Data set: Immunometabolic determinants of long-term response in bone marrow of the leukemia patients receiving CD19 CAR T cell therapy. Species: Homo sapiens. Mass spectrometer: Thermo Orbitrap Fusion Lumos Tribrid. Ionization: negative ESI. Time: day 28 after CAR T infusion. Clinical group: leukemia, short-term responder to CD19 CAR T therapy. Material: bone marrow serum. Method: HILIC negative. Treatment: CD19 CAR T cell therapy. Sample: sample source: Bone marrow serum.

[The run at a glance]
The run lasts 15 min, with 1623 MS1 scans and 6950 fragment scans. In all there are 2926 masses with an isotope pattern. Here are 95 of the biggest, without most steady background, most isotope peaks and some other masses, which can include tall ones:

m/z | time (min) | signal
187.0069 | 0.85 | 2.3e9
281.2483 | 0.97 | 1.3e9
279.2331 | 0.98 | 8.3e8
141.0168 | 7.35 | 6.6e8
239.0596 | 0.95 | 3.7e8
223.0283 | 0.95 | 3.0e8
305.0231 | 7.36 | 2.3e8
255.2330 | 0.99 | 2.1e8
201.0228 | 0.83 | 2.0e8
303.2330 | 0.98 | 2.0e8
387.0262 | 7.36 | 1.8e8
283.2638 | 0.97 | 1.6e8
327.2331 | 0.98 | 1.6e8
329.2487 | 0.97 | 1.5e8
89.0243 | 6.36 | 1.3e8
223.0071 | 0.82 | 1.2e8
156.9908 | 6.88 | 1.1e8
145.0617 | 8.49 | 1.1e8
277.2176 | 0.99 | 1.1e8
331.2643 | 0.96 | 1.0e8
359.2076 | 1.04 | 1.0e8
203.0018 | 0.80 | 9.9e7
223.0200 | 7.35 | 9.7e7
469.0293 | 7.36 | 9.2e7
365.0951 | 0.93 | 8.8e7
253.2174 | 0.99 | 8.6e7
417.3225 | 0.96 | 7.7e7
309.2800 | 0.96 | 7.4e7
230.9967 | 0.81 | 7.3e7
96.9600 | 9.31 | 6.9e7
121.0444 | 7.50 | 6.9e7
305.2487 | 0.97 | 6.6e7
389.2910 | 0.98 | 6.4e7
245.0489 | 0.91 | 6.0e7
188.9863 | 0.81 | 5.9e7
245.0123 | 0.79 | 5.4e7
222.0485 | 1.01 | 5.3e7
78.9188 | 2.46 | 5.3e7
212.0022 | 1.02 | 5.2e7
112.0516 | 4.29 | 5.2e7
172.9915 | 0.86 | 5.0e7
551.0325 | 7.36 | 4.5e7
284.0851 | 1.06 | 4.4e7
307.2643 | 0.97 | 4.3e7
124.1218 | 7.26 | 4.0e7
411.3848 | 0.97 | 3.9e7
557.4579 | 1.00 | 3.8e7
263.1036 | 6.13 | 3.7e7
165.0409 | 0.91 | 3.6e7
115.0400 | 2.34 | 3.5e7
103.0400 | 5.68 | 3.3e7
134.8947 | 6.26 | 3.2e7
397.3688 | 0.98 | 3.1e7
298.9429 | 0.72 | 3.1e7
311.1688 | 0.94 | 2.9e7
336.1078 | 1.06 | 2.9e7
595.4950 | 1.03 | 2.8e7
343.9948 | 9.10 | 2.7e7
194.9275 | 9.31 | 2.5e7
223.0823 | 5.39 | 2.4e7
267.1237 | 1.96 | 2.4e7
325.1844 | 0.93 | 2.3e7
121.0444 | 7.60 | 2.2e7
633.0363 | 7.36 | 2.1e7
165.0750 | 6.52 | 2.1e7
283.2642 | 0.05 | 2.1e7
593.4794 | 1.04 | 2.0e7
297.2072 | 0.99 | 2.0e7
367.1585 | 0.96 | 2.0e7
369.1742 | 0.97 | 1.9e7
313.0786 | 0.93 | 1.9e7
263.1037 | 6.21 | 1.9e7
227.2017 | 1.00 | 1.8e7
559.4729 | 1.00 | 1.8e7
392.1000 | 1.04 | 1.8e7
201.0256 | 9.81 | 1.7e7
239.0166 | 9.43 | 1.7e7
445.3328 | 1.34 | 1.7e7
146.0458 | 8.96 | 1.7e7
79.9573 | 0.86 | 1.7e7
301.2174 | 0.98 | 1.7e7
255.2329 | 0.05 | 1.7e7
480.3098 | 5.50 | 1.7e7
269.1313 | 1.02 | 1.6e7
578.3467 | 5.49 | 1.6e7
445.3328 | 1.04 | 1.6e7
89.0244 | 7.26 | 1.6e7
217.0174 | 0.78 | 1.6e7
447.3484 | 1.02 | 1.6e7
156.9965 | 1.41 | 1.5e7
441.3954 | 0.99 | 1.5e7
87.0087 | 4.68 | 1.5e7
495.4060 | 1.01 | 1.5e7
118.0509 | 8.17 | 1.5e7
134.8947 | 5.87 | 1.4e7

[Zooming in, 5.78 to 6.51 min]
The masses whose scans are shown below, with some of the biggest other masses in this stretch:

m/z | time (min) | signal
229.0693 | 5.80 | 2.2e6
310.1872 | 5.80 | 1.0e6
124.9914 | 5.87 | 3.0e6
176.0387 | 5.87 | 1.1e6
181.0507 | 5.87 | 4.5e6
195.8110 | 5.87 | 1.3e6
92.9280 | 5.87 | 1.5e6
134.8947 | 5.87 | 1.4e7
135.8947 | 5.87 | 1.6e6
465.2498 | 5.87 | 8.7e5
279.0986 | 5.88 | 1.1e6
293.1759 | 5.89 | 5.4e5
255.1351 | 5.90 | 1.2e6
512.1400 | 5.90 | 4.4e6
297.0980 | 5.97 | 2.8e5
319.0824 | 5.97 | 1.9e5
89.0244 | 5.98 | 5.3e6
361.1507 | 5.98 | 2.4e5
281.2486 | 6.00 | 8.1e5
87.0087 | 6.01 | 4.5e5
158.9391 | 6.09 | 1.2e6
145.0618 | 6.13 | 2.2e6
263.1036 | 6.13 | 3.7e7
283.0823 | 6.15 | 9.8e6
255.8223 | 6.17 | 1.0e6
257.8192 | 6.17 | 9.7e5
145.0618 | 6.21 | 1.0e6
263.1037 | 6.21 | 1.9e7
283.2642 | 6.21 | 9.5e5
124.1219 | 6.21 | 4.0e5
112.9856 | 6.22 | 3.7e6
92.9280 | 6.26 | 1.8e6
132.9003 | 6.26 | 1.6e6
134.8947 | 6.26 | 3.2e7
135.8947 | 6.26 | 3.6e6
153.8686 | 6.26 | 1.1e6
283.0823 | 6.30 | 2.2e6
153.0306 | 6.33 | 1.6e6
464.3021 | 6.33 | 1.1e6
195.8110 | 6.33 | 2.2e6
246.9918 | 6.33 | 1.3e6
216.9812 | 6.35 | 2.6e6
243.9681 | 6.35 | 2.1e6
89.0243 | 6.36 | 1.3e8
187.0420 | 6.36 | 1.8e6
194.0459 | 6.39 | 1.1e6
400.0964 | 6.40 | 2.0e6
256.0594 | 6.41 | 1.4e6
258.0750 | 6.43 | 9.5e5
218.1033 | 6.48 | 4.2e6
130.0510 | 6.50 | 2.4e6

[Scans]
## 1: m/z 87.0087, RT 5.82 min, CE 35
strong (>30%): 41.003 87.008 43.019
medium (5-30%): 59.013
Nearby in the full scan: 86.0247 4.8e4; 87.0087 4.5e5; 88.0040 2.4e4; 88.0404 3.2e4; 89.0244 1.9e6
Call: The ion is C3H3O3-. Possibly formed in the source. (p = 1.00).
Annotated peaks:
- 41.003 C2HO- loss of CH2O2
- 43.019 C2H3O- loss of CO2
- 59.013 C2H3O2- loss of CO
- 87.008 C3H3O3- (precursor)

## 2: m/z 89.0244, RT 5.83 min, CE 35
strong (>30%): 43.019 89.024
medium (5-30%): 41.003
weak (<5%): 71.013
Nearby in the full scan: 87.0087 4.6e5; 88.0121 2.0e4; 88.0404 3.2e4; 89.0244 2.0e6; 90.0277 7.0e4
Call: The ion is C3H5O3-. (p = 1.00).
Annotated peaks:
- 41.003 C2HO- loss of CH4O2
- 43.019 C2H3O- loss of CH2O2
- 89.024 C3H5O3- (precursor)

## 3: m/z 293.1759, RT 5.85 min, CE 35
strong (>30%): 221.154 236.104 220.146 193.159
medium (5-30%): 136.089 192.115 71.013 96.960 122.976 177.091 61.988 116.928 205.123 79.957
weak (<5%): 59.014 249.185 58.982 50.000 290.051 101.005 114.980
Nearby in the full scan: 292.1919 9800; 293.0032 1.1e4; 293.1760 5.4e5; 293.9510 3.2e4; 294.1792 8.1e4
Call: The ion is C17H25O4-. (p = 1.00).
Annotated peaks:
- 59.014 C2H3O2-
- 71.013 C3H3O2-
- 136.089 C9H12O-•
- 177.091 C11H13O2-
- 192.115 C12H16O2-•
- 193.159 C13H21O-
- 205.123 C13H17O2- loss of C4H8O2
- 220.146 C14H20O2-•
- 221.154 C14H21O2- loss of C3H4O2
- 236.104 C13H16O4-•
- 249.185 C16H25O2- loss of CO2

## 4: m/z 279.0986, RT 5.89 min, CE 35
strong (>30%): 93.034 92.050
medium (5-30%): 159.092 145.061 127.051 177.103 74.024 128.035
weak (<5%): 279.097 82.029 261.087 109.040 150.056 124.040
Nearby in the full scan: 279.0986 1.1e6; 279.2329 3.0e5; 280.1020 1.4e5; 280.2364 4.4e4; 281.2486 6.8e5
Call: Likely formula C13H16N2O5 ([M-H]-, ion C13H15N2O5-). (p = 1.00).
Structure candidates for C13H16N2O5 [M-H]-, most likely first:
- 0.22 5-amino-5-oxo-2-[(2-phenoxyacetyl)amino]pentanoic acid, NC(=O)CCC(NC(=O)COc1ccccc1)C(=O)O (in silico)
- 0.78 something else
Annotated peaks:
- 74.024 C2H4NO2-
- 92.050 C6H6N-
- 93.034 C6H5O-
- 127.051 C5H7N2O2-
- 128.035 C5H6NO3-
- 145.061 C5H9N2O3-
- 159.092 C10H11N2-
- 177.103 C10H13N2O-
- 279.097 C13H15N2O5- (precursor)

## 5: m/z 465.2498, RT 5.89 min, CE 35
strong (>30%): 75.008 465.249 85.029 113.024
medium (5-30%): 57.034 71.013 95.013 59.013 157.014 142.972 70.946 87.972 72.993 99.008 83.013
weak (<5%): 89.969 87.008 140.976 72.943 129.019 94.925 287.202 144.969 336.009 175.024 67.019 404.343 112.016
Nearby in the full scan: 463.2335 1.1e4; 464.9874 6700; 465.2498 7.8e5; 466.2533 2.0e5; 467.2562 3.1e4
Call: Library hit: Androsterone glucuronide; C25H38O8; [M-H]-; CC12CCC3C(CCC4CC(OC5OC(C(=O)O)C(O)C(O)C5O)CCC43C)C1CCC2=O. Regioisomers cannot be ruled out by MS2.
Annotated peaks:
- 57.034 C3H5O-
- 59.013 C2H3O2-
- 67.019 C4H3O-
- 71.013 C3H3O2-
- 72.993 C2HO3-
- 75.008 C2H3O3-
- 83.013 C4H3O2-
- 85.029 C4H5O2-
- 87.008 C3H3O3-
- 95.013 C5H3O2-
- 99.008 C4H3O3-
- 113.024 C5H5O3-
- 129.019 C5H5O4-
- 157.014 C6H5O5-
- 175.024 C6H7O6-
- 465.249 C25H37O8- (precursor)

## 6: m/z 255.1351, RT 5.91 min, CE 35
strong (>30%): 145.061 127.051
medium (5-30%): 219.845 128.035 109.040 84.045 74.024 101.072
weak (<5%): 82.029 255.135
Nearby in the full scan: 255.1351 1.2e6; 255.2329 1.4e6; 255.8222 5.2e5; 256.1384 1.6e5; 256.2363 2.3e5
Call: Likely formula C12H20N2O4 ([M-H]-, ion C12H19N2O4-). (p = 0.97).
Structure candidates for C12H20N2O4 [M-H]-, most likely first:
- 0.14 5-amino-2-(hept-3-enoylamino)-5-oxopentanoic acid, CCCC=CCC(=O)NC(CCC(N)=O)C(=O)O (in silico)
- 0.11 N(2)-[(2E)-3-methylhex-2-enoyl]-glutamine, CCCC(C)=CC(=O)NC(CCC(N)=O)C(=O)O
- 0.75 something else
Annotated peaks:
- 74.024 C2H4NO2-
- 84.045 C4H6NO-
- 101.072 C4H9N2O-
- 109.040 C5H5N2O-
- 127.051 C5H7N2O2-
- 128.035 C5H6NO3-
- 145.061 C5H9N2O3-
- 255.135 C12H19N2O4- (precursor)

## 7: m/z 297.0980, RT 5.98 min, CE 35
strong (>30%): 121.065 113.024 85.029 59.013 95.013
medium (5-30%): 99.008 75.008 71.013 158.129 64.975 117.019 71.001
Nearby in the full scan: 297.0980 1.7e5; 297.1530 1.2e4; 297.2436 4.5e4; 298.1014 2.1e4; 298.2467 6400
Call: Tentatively Cc1ccc(OC2OC(C(=O)O)C(O)C(O)C2O)cc1C or a related isomer (C14H18O7, [M-H]-). (p = 0.51). Class: Organooxygen compounds.
Annotated peaks:
- 59.013 C2H3O2-
- 71.013 C3H3O2-
- 75.008 C2H3O3-
- 85.029 C4H5O2-
- 95.013 C5H3O2-
- 99.008 C4H3O3-
- 113.024 C5H5O3-
- 117.019 C4H5O4-
- 121.065 C8H9O-

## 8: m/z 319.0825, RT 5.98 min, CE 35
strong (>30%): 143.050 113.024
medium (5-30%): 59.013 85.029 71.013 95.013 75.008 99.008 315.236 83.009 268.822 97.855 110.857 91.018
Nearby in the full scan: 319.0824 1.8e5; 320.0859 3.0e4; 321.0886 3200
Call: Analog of 4-Methylumbelliferyl glucuronide (Cc1cc(=O)oc2cc(OC3OC(C(=O)O)C(O)C(O)C3O)ccc12); mass difference -31.9898, -O2. 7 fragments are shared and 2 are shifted. So [M-H]- of C16H16O7. Treat the relationship as a lead only.
Annotated peaks:
- 59.013 C2H3O2-
- 71.013 C3H3O2-
- 75.008 C2H3O3-
- 85.029 C4H5O2-
- 95.013 C5H3O2-
- 99.008 C4H3O3-
- 113.024 C5H5O3-
- 143.050 C10H7O-

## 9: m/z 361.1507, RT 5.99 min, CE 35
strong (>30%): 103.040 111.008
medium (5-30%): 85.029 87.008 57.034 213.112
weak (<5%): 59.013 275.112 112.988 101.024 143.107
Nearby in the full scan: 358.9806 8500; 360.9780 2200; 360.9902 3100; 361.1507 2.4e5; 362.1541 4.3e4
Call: Likely formula C16H26O9 ([M-H]-, ion C16H25O9-). (p = 0.99). Class: Carboxylic acids and derivatives.
Annotated peaks:
- 57.034 C3H5O-
- 59.013 C2H3O2-
- 85.029 C4H5O2-
- 87.008 C3H3O3-
- 103.040 C4H7O3-
- 111.008 C5H3O3-
- 213.112 C11H17O4-

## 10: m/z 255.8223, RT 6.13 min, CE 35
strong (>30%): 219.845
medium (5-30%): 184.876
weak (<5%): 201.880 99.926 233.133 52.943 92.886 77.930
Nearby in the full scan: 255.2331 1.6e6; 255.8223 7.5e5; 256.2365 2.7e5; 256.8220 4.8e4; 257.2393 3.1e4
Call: Likely inorganic or metal-containing ion. This scan alone may not settle the call. (p = 0.78) The spectrum may be mixed.

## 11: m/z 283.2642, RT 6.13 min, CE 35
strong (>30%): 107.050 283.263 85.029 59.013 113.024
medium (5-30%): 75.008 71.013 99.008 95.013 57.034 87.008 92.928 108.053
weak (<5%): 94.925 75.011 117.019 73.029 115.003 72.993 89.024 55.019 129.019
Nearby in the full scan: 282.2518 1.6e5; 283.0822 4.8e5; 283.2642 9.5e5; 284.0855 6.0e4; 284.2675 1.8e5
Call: Likely formula C18H36O2 ([M-H]-, ion C18H35O2-).

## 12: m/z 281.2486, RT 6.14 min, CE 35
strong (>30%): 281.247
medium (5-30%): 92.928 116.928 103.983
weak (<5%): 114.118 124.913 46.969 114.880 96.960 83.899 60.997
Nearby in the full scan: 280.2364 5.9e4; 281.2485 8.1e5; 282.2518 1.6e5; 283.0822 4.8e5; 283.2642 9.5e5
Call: Best ion formula, uncertain: C18H33O2-.

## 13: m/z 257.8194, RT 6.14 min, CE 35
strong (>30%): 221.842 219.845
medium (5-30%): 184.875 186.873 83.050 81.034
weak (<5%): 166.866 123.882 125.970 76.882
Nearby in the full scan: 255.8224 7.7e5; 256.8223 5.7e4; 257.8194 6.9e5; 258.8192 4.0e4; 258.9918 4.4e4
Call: Likely inorganic or metal-containing ion. (p = 0.80)

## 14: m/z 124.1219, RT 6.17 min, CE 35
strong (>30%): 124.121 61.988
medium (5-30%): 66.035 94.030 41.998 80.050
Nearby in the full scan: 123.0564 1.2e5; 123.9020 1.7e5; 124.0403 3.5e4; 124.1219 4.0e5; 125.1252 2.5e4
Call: Unknown.

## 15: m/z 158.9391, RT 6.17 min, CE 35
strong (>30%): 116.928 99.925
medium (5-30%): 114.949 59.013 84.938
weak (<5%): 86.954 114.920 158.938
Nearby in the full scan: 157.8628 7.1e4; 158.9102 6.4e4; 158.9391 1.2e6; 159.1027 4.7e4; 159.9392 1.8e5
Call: Likely inorganic or metal-containing ion. (p = 0.80)

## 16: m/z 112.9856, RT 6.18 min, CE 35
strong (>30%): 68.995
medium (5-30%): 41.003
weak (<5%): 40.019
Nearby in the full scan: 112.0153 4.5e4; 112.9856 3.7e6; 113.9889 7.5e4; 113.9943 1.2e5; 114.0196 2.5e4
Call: Tentatively Trifluoroacetic acid, O=C(O)C(F)(F)F or a related isomer (C2HF3O2, [M-H]-). (p = 0.52).
Structure candidates for C2HF3O2 [M-H]-, most likely first:
- 0.49 Trifluoroacetic acid, O=C(O)C(F)(F)F
- 0.51 something else
Annotated peaks:
- 68.995 CF3- loss of CO2

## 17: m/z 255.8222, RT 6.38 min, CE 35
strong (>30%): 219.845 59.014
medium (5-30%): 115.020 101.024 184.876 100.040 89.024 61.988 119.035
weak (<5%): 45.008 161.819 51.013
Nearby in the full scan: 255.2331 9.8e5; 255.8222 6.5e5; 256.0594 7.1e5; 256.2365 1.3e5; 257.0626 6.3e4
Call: Likely inorganic or metal-containing ion. This scan alone may not settle the call. (p = 0.78) The spectrum may be mixed.

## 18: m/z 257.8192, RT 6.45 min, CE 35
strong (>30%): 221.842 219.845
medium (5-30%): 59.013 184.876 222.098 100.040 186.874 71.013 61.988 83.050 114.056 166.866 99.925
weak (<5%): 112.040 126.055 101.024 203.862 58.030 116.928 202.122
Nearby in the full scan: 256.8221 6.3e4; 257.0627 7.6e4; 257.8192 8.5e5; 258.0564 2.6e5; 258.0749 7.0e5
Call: Likely inorganic or metal-containing ion. (p = 0.80) The spectrum may be mixed.

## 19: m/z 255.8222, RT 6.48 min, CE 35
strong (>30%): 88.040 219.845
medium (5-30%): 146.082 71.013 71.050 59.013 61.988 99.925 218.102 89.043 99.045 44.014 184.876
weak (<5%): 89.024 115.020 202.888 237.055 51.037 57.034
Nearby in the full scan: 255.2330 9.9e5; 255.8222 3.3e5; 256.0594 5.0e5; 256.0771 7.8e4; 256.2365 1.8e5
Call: Likely inorganic or metal-containing ion. This scan alone may not settle the call. (p = 0.78) The spectrum may be mixed.

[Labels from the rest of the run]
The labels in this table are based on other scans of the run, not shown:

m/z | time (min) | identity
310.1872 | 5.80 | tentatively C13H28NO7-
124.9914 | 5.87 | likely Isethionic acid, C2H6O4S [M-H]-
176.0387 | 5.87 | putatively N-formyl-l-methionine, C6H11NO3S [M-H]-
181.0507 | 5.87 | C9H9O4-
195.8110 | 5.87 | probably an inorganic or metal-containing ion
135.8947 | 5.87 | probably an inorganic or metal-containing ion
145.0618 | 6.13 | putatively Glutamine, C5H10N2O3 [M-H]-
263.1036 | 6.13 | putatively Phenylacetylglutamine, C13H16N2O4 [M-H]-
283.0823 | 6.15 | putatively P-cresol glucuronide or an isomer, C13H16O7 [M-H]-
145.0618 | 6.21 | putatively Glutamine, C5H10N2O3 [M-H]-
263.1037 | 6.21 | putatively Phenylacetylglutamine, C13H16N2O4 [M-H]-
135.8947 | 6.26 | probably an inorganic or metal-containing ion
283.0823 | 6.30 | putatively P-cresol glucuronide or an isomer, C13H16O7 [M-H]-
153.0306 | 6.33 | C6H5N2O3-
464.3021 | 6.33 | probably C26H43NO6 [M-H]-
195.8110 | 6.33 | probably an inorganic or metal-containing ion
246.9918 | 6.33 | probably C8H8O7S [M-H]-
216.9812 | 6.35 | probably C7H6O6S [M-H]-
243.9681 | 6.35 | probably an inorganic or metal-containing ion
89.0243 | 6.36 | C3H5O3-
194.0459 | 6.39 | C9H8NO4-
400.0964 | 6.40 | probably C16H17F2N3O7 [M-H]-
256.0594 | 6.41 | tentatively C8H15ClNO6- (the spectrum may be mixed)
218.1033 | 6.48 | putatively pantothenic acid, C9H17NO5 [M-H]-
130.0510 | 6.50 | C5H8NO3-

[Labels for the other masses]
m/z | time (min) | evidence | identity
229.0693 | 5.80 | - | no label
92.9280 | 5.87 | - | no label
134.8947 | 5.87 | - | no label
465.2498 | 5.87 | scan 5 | putatively Androsterone glucuronide or an isomer, C25H38O8 [M-H]-
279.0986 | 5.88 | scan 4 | probably C13H16N2O5 [M-H]-
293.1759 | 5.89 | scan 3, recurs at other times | C17H25O4- (perhaps background, or a peak's tail)
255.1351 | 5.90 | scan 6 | probably C12H20N2O4 [M-H]-
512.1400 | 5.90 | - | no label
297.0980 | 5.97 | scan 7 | tentatively Cc1ccc(OC2OC(C(=O)O)C(O)C(O)C2O)cc1C or an isomer, C14H18O7 [M-H]-
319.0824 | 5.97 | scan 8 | probably C16H16O7 [M-H]-
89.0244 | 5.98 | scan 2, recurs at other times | C3H5O3- (perhaps background, or a peak's tail)
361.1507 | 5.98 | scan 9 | probably C16H26O9 [M-H]-
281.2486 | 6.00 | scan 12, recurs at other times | tentatively C18H33O2- (perhaps background, or a peak's tail)
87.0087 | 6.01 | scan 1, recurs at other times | C3H3O3- (perhaps background, or a peak's tail)
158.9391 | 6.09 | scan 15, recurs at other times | probably an inorganic or metal-containing ion (perhaps background, or a peak's tail)
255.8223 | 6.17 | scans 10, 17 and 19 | probably an inorganic or metal-containing ion
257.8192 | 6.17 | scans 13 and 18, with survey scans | probably an isotope peak of 255.8223
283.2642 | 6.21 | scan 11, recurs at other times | probably C18H36O2 [M-H]- (perhaps background, or a peak's tail)
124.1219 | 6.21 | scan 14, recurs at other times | no label (perhaps background, or a peak's tail)
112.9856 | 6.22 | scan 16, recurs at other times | tentatively Trifluoroacetic acid or an isomer, C2HF3O2 [M-H]-, usually a lab contaminant (perhaps background, or a peak's tail)
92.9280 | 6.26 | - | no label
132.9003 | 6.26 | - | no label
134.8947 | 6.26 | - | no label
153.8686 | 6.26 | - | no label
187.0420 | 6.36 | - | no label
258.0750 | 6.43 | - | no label